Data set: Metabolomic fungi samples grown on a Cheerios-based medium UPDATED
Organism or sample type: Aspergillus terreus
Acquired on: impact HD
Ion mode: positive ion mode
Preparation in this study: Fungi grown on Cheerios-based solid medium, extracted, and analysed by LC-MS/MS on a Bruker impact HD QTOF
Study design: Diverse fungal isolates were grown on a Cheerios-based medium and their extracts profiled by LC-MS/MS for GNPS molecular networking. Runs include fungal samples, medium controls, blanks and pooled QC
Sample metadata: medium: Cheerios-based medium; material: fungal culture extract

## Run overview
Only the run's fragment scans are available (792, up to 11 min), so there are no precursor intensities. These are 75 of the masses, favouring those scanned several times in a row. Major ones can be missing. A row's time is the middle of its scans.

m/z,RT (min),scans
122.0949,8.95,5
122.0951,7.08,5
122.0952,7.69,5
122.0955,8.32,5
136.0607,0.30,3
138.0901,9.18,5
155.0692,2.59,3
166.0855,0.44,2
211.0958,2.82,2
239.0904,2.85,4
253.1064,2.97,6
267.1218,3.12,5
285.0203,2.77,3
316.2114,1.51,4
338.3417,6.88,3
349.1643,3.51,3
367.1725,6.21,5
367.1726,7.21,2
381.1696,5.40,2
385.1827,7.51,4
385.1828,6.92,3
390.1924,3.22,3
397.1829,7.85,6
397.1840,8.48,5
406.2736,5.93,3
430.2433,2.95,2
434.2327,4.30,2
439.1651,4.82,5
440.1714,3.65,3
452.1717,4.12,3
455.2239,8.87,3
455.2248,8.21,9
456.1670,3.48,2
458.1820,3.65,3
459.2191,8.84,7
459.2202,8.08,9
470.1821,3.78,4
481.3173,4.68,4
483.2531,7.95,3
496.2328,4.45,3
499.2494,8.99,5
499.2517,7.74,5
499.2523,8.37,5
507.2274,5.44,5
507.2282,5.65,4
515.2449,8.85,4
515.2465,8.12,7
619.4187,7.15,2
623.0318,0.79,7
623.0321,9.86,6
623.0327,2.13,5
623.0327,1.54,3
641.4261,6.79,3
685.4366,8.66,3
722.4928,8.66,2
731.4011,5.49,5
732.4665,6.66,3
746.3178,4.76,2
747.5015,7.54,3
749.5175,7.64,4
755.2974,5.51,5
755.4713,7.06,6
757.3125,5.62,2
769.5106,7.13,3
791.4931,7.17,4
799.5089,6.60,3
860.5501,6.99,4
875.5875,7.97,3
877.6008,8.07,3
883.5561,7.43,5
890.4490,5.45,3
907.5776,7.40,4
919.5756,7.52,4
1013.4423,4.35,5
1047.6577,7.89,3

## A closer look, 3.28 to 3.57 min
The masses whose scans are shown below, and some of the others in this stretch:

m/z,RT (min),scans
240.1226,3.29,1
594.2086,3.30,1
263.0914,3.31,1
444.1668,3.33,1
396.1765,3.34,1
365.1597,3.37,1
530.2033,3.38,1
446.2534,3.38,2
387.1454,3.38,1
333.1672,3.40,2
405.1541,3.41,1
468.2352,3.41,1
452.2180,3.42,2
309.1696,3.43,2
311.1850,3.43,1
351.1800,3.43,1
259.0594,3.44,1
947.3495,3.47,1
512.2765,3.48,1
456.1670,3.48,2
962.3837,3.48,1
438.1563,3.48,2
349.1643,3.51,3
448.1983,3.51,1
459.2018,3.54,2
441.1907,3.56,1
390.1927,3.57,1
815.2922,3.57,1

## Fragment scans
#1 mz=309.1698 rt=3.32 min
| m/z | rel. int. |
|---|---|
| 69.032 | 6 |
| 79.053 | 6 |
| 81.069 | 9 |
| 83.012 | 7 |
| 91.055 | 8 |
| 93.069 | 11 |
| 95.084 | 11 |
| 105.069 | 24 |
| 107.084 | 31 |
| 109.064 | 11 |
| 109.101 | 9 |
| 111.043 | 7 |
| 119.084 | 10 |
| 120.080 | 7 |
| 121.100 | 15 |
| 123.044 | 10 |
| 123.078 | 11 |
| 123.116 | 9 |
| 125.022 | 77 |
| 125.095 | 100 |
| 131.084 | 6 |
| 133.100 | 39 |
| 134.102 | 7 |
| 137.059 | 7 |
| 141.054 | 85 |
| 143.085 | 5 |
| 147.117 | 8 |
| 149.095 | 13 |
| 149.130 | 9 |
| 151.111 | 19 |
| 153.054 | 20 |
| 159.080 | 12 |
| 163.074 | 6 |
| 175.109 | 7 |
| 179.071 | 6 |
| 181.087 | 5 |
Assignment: C17H25O5+; most likely C17H24O5 as [M+H]+. No structure assigned. (p = 0.82).
Assigned peaks:
69.032 C4H5O+
79.053 C6H7+
81.069 C6H9+
83.012 C4H3O2+
91.055 C7H7+
93.069 C7H9+
95.084 C7H11+
105.069 C8H9+
107.084 C8H11+
109.064 C7H9O+
109.101 C8H13+
111.043 C6H7O2+ (loss of C11H18O3)
121.100 C9H13+ (loss of C8H12O5)
123.044 C7H7O2+ (loss of C10H18O3)
123.116 C9H15+ (loss of C8H10O5)
125.022 C6H5O3+ (loss of C11H20O2)
125.095 C8H13O+ (loss of C9H12O4)
131.084 C10H11+ (loss of C7H14O5)
133.100 C10H13+ (loss of C7H12O5)
137.059 C8H9O2+ (loss of C9H16O3)
141.054 C7H9O3+ (loss of C10H16O2)
143.085 C11H11+ (loss of C6H14O5)
147.117 C11H15+ (loss of C6H10O5)
149.095 C10H13O+ (loss of C7H12O4)
151.111 C10H15O+ (loss of C7H10O4)
153.054 C8H9O3+ (loss of C9H16O2)
159.080 C11H11O+ (loss of C6H14O4)
163.074 C10H11O2+ (loss of C7H14O3)
179.071 C10H11O3+ (loss of C7H14O2)

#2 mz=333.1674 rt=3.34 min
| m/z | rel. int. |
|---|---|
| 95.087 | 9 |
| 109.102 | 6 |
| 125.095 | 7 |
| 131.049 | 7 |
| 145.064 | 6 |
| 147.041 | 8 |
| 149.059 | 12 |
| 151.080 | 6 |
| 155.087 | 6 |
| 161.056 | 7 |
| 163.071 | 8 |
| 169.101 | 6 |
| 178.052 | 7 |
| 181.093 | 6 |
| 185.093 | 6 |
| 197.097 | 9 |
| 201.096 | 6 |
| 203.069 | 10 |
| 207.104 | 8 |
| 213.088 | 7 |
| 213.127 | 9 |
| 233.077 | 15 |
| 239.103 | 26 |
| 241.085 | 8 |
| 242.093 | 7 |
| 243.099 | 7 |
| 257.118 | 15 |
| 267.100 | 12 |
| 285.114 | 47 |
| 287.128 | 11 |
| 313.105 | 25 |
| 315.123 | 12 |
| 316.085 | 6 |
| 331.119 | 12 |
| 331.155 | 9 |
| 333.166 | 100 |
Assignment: Low-mass fragments fit 169.101 C13H13+, 109.102 C8H13+.

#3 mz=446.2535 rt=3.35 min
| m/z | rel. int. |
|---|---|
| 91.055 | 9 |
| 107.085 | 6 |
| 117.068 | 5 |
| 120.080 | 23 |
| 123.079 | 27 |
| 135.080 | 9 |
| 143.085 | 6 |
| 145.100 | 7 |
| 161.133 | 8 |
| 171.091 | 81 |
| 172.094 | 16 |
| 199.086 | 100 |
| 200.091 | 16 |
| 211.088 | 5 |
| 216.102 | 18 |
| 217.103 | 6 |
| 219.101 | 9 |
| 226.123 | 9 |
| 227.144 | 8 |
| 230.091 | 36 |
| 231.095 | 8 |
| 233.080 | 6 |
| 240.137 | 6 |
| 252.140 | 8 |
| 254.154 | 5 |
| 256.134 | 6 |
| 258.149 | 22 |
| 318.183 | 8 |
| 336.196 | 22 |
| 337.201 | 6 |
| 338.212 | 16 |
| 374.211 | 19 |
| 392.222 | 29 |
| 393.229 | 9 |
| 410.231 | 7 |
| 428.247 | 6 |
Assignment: Neutral losses: 3 H2O to 392.222. Low-mass fragments fit 161.133 C12H17+, 145.100 C11H13+, 143.085 C11H11+, 120.080 C8H10N+, 107.085 C8H11+, 91.055 C7H7+.

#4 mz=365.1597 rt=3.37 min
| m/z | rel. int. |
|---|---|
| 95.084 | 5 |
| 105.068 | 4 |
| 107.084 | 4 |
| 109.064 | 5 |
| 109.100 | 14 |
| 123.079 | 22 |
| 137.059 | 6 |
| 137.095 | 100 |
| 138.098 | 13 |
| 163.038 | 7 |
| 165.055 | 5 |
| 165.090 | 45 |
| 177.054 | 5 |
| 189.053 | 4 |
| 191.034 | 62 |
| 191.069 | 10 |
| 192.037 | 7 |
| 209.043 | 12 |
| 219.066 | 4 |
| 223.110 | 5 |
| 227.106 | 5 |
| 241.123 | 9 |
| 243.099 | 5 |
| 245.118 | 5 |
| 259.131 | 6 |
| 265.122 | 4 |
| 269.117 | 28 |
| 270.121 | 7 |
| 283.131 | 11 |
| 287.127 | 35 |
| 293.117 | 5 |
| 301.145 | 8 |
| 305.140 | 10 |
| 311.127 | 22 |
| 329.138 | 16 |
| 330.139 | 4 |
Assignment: C19H25O7+; most likely C19H24O7 as [M+H]+. No structure assigned. (p = 0.81).
Assigned peaks:
105.068 C8H9+
109.064 C7H9O+
109.100 C8H13+
123.079 C8H11O+
137.059 C8H9O2+
137.095 C9H13O+
163.038 C9H7O3+
165.055 C9H9O3+
165.090 C10H13O2+
177.054 C10H9O3+ (loss of C9H16O4)
189.053 C11H9O3+ (loss of C8H16O4)
191.034 C10H7O4+ (loss of C9H18O3)
191.069 C11H11O3+ (loss of C8H14O4)
209.043 C10H9O5+ (loss of C9H16O2)
219.066 C12H11O4+ (loss of C7H14O3)
223.110 C16H15O+
227.106 C15H15O2+ (loss of C4H10O5)
241.123 C16H17O2+ (loss of C3H8O5)
243.099 C15H15O3+ (loss of C4H10O4)
245.118 C15H17O3+ (loss of C4H8O4)
259.131 C16H19O3+ (loss of C3H6O4)
265.122 C18H17O2+
269.117 C17H17O3+
283.131 C18H19O3+
287.127 C17H19O4+ (loss of C2H6O3)
293.117 C19H17O3+
311.127 C19H19O4+ (loss of 3 H2O)
329.138 C19H21O5+ (loss of 2 H2O)

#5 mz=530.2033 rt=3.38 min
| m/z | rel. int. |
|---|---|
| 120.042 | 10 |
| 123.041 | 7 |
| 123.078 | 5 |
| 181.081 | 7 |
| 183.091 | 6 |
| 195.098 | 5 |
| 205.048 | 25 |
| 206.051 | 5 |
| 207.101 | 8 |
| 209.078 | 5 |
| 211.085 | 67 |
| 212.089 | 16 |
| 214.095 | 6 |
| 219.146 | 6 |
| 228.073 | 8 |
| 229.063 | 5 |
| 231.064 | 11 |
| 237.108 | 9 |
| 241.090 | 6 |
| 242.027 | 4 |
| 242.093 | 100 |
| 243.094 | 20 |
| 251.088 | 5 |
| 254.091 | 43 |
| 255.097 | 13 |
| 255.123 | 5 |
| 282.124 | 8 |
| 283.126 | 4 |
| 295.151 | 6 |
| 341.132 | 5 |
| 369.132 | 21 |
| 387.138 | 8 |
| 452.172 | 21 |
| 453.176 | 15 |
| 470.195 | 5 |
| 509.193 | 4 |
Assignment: C28H28N5O6+; most likely C28H27N5O6 as [M+H]+. No structure assigned. (p = 0.75). Likely class: Diazanaphthalenes.
Possible structures for C28H27N5O6 [M+H]+ (probability):
Fumiquinazoline N, CC(=O)N1C2N(C(=O)C13CC3)c1ccccc1C2(O)CC1C(=O)N(C)C(C)(O)c2nc3ccccc3c(=O)n21, p=0.38
not listed, p=0.62
Assigned peaks:
181.081 C5H13N2O5+
183.091 C12H11N2+
195.098 C6H15N2O5+
205.048 C11H9O4+
207.101 C12H15O3+
211.085 C13H11N2O+
228.073 C7H10N5O4+
237.108 C8H17N2O6+
254.091 C14H12N3O2+
255.097 C11H15N2O5+
452.172 C26H22N5O3+ (loss of C2H6O3)

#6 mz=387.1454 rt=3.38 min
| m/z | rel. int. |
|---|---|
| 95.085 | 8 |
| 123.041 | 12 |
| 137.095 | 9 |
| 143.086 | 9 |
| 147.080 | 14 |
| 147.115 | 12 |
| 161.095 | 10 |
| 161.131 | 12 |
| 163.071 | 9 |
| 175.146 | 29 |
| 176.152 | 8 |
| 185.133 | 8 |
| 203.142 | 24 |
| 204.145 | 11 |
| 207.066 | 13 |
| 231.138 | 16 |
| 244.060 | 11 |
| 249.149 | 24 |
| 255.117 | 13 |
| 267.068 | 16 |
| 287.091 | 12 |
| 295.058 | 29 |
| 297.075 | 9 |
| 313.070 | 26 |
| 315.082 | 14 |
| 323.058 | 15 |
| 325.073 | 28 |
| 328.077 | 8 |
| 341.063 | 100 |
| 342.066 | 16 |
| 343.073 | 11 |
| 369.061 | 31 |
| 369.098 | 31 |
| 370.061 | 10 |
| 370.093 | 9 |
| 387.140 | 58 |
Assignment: Low-mass fragments fit 161.131 C12H17+, 143.086 C11H11+, 95.085 C7H11+.

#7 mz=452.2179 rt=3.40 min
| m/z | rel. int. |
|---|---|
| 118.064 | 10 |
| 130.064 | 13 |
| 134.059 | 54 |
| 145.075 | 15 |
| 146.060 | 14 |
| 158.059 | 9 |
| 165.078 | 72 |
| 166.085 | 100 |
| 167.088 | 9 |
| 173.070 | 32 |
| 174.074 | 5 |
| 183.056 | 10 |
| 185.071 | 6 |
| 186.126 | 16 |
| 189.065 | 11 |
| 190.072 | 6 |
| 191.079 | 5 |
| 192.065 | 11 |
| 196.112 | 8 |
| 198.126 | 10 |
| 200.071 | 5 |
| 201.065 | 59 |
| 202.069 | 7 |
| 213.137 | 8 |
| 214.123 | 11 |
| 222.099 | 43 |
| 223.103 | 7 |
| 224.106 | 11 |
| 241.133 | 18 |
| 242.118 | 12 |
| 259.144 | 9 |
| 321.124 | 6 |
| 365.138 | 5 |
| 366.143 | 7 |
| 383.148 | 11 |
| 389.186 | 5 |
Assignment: Ion formula probably C25H30N3O5+. (p = 0.60).
Assigned peaks:
118.064 C8H8N+
130.064 C9H8N+
134.059 C8H8NO+
145.075 C9H9N2+
146.060 C9H8NO+
158.059 C10H8NO+
165.078 C9H11NO2+•
166.085 C9H12NO2+
173.070 C10H9N2O+
183.056 C11H7N2O+
185.071 C11H9N2O+
186.126 C13H16N+
189.065 C10H9N2O2+
192.065 C10H10NO3+
196.112 C14H14N+
198.126 C14H16N+
200.071 C12H10NO2+
201.065 C11H9N2O2+
213.137 C14H17N2+
214.123 C14H16NO+
222.099 C11H14N2O3+•
241.133 C15H17N2O+
242.118 C15H16NO2+
259.144 C15H19N2O2+ (loss of C10H11NO3)
365.138 C22H21O5+ (loss of C3H9N3)
366.143 C20H20N3O4+ (loss of C5H10O)
389.186 C24H25N2O3+ (loss of CH5NO2)

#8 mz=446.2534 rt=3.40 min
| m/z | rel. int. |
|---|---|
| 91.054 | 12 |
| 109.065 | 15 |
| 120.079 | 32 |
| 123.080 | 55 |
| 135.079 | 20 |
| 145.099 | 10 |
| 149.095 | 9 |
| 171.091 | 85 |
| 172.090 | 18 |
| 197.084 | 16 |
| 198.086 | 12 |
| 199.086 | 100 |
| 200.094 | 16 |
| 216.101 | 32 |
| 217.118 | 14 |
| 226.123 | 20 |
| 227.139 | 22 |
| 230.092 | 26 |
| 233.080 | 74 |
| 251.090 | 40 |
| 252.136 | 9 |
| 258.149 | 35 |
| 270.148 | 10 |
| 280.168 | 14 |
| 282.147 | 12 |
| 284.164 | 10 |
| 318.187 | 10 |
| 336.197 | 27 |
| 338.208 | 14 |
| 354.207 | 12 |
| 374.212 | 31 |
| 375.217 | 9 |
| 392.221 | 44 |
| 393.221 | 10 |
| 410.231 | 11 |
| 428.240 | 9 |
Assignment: Neutral losses: 2 H2O to 410.231, 3 H2O to 392.221. Low-mass fragments fit 91.054 C7H7+.

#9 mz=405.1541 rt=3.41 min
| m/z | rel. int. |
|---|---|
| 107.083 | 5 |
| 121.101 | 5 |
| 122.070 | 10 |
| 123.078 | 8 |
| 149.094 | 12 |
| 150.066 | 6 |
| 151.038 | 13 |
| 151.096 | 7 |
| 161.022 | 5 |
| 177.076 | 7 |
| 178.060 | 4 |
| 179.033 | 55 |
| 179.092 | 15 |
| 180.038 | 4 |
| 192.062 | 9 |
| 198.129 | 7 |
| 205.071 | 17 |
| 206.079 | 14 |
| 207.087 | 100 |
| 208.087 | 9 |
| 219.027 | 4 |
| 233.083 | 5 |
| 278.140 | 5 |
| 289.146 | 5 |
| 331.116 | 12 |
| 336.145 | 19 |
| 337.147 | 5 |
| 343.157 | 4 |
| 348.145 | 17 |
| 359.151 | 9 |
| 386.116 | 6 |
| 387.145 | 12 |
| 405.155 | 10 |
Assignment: Candidate ion formulas, none certain: C22H21N4O4+ 0.21. Low-mass fragments fit 121.101 C9H13+.

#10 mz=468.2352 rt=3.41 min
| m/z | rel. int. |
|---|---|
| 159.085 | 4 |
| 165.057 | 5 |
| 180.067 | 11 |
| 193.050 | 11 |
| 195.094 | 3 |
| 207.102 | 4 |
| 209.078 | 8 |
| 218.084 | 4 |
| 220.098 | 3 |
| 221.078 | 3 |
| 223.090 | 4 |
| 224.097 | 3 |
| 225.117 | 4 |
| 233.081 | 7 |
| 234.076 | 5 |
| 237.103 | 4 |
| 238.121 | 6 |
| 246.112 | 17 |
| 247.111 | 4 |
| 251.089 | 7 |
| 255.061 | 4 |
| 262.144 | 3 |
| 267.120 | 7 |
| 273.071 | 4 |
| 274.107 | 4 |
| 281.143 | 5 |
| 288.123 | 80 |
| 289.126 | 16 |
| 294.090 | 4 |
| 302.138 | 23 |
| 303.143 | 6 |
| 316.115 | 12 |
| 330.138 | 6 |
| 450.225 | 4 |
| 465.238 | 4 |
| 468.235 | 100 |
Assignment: Unassigned.

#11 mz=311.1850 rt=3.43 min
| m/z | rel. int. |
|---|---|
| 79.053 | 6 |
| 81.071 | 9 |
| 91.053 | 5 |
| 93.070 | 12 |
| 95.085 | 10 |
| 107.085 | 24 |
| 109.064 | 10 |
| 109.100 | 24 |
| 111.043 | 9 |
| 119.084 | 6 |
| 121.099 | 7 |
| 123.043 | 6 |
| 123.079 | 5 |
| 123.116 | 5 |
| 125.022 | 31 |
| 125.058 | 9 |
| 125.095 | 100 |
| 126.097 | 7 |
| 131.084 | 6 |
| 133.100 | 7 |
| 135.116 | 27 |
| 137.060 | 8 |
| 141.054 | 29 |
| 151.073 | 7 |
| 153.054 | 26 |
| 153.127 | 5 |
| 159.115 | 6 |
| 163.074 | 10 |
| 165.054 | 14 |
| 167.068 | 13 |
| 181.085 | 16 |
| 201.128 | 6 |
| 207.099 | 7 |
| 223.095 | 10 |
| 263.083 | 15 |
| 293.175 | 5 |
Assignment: The ion is C17H27O5+. (p = 0.98).
Assigned peaks:
79.053 C6H7+
81.071 C6H9+
91.053 C7H7+
93.070 C7H9+
95.085 C7H11+
107.085 C8H11+
109.064 C7H9O+
109.100 C8H13+
111.043 C6H7O2+
119.084 C9H11+ (loss of C8H16O5)
123.043 C7H7O2+ (loss of C10H20O3)
123.079 C8H11O+ (loss of C9H16O4)
123.116 C9H15+ (loss of C8H12O5)
125.022 C6H5O3+ (loss of C11H22O2)
125.058 C7H9O2+ (loss of C10H18O3)
125.095 C8H13O+ (loss of C9H14O4)
131.084 C10H11+ (loss of C7H16O5)
133.100 C10H13+ (loss of C7H14O5)
135.116 C10H15+ (loss of C7H12O5)
137.060 C8H9O2+ (loss of C9H18O3)
141.054 C7H9O3+ (loss of C10H18O2)
153.054 C8H9O3+ (loss of C9H18O2)
153.127 C10H17O+ (loss of C7H10O4)
159.115 C12H15+ (loss of C5H12O5)
163.074 C10H11O2+ (loss of C7H16O3)
165.054 C9H9O3+ (loss of C8H18O2)
167.068 C9H11O3+ (loss of C8H16O2)
181.085 C10H13O3+ (loss of C7H14O2)
201.128 C14H17O+
207.099 C12H15O3+ (loss of C5H12O2)
223.095 C12H15O4+ (loss of C5H12O)
293.175 C17H25O4+ (loss of H2O)

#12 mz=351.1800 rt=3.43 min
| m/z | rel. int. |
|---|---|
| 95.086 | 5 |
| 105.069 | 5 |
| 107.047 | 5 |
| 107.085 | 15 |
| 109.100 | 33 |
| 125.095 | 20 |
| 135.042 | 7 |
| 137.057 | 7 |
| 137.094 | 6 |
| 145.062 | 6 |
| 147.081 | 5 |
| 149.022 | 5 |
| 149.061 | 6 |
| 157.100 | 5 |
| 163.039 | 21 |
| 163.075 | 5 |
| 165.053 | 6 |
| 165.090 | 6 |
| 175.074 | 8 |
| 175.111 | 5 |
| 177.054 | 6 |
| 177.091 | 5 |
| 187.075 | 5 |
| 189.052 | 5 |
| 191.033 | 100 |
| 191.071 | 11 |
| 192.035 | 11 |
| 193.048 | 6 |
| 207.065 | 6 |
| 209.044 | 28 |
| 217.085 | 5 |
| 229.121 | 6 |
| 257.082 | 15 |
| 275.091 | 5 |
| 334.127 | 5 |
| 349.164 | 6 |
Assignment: C19H27O6+; most likely C19H26O6 as [M+H]+. No structure assigned. (p = 0.80).
Assigned peaks:
95.086 C7H11+
105.069 C8H9+
107.085 C8H11+
109.100 C8H13+
125.095 C8H13O+
135.042 C8H7O2+
137.094 C9H13O+
149.022 C8H5O3+
157.100 C12H13+ (loss of C7H14O6)
163.039 C9H7O3+ (loss of C10H20O3)
163.075 C10H11O2+ (loss of C9H16O4)
165.053 C9H9O3+ (loss of C10H18O3)
165.090 C10H13O2+ (loss of C9H14O4)
175.074 C11H11O2+ (loss of C8H16O4)
175.111 C12H15O+ (loss of C7H12O5)
177.054 C10H9O3+ (loss of C9H18O3)
177.091 C11H13O2+ (loss of C8H14O4)
187.075 C12H11O2+ (loss of C7H16O4)
191.033 C10H7O4+ (loss of C9H20O2)
191.071 C11H11O3+ (loss of C8H16O3)
193.048 C10H9O4+ (loss of C9H18O2)
207.065 C11H11O4+ (loss of C8H16O2)
209.044 C10H9O5+ (loss of C9H18O)
217.085 C13H13O3+ (loss of C6H14O3)
229.121 C15H17O2+ (loss of C4H10O4)

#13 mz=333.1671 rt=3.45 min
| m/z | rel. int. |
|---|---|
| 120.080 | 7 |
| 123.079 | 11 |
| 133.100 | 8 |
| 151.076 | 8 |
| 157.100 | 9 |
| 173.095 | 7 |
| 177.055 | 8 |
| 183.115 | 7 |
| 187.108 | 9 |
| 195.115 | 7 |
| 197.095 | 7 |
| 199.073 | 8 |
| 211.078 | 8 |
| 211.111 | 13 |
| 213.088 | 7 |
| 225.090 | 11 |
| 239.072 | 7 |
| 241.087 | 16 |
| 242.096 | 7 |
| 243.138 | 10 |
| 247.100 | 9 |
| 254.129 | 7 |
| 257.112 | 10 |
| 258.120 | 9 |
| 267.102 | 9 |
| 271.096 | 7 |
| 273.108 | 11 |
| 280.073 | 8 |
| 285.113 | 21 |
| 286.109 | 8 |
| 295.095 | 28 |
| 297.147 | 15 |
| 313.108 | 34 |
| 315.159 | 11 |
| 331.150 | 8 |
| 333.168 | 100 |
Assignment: Neutral losses: 2 H2O to 297.147, C6H10O4 to 187.108. Low-mass fragments fit 120.080 C8H10N+.

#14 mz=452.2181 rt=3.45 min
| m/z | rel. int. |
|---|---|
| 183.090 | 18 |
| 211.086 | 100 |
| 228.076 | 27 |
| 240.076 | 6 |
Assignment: Candidate ion formulas, none certain: C25H30N3O5+ 0.47.

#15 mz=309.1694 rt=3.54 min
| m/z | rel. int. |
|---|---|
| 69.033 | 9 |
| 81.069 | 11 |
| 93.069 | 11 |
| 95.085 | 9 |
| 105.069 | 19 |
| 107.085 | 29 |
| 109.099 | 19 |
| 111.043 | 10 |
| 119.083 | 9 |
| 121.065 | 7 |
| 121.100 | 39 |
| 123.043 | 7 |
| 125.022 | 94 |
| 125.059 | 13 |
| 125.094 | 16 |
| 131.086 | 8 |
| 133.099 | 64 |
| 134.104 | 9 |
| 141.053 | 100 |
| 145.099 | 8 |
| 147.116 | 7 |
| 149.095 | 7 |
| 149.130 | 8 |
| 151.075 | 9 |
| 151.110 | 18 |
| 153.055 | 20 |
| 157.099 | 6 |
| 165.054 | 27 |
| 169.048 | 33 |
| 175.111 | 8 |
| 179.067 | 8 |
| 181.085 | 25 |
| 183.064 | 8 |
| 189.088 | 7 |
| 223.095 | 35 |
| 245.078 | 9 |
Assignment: C17H25O5+; most likely C17H24O5 as [M+H]+. No structure assigned. (p = 0.80).
Assigned peaks:
69.033 C4H5O+
81.069 C6H9+
93.069 C7H9+
95.085 C7H11+
105.069 C8H9+
107.085 C8H11+
111.043 C6H7O2+ (loss of C11H18O3)
121.065 C8H9O+ (loss of C9H16O4)
121.100 C9H13+ (loss of C8H12O5)
123.043 C7H7O2+ (loss of C10H18O3)
125.022 C6H5O3+ (loss of C11H20O2)
125.059 C7H9O2+ (loss of C10H16O3)
131.086 C10H11+ (loss of C7H14O5)
141.053 C7H9O3+ (loss of C10H16O2)
145.099 C11H13+ (loss of C6H12O5)
147.116 C11H15+ (loss of C6H10O5)
149.095 C10H13O+ (loss of C7H12O4)
151.075 C9H11O2+ (loss of C8H14O3)
151.110 C10H15O+ (loss of C7H10O4)
153.055 C8H9O3+ (loss of C9H16O2)
165.054 C9H9O3+ (loss of C8H16O2)
169.048 C8H9O4+ (loss of C9H16O)
175.111 C12H15O+ (loss of C5H10O4)
181.085 C10H13O3+ (loss of C7H12O2)
183.064 C9H11O4+ (loss of C8H14O)
223.095 C12H15O4+ (loss of C5H10O)

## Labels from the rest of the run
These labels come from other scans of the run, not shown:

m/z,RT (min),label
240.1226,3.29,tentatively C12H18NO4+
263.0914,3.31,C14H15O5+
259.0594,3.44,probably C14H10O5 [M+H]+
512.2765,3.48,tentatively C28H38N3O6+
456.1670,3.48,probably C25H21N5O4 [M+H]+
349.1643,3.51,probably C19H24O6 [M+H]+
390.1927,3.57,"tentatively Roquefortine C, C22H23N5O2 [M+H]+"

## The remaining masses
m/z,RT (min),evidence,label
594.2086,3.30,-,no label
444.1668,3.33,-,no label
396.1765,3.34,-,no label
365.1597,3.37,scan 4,probably C19H24O7 [M+H]+
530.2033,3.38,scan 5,probably C28H27N5O6 [M+H]+
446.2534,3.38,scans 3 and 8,no label
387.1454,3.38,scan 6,no label
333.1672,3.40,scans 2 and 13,no label
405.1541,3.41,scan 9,no label
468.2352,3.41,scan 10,no label
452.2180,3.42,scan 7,tentatively C25H30N3O5+
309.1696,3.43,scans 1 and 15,probably C17H24O5 [M+H]+
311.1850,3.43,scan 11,C17H27O5+
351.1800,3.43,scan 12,probably C19H26O6 [M+H]+
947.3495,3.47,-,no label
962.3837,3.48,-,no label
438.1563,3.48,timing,probably [M+H-H2O]+ of the molecule that gives 456.1670 (C25H21N5O4)
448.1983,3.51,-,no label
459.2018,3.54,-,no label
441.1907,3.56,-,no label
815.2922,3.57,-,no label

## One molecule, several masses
- At 3.48 min, 2 masses probably come from one molecule, C25H21N5O4: 456.1670 [M+H]+ and 438.1563 [M+H-H2O]+.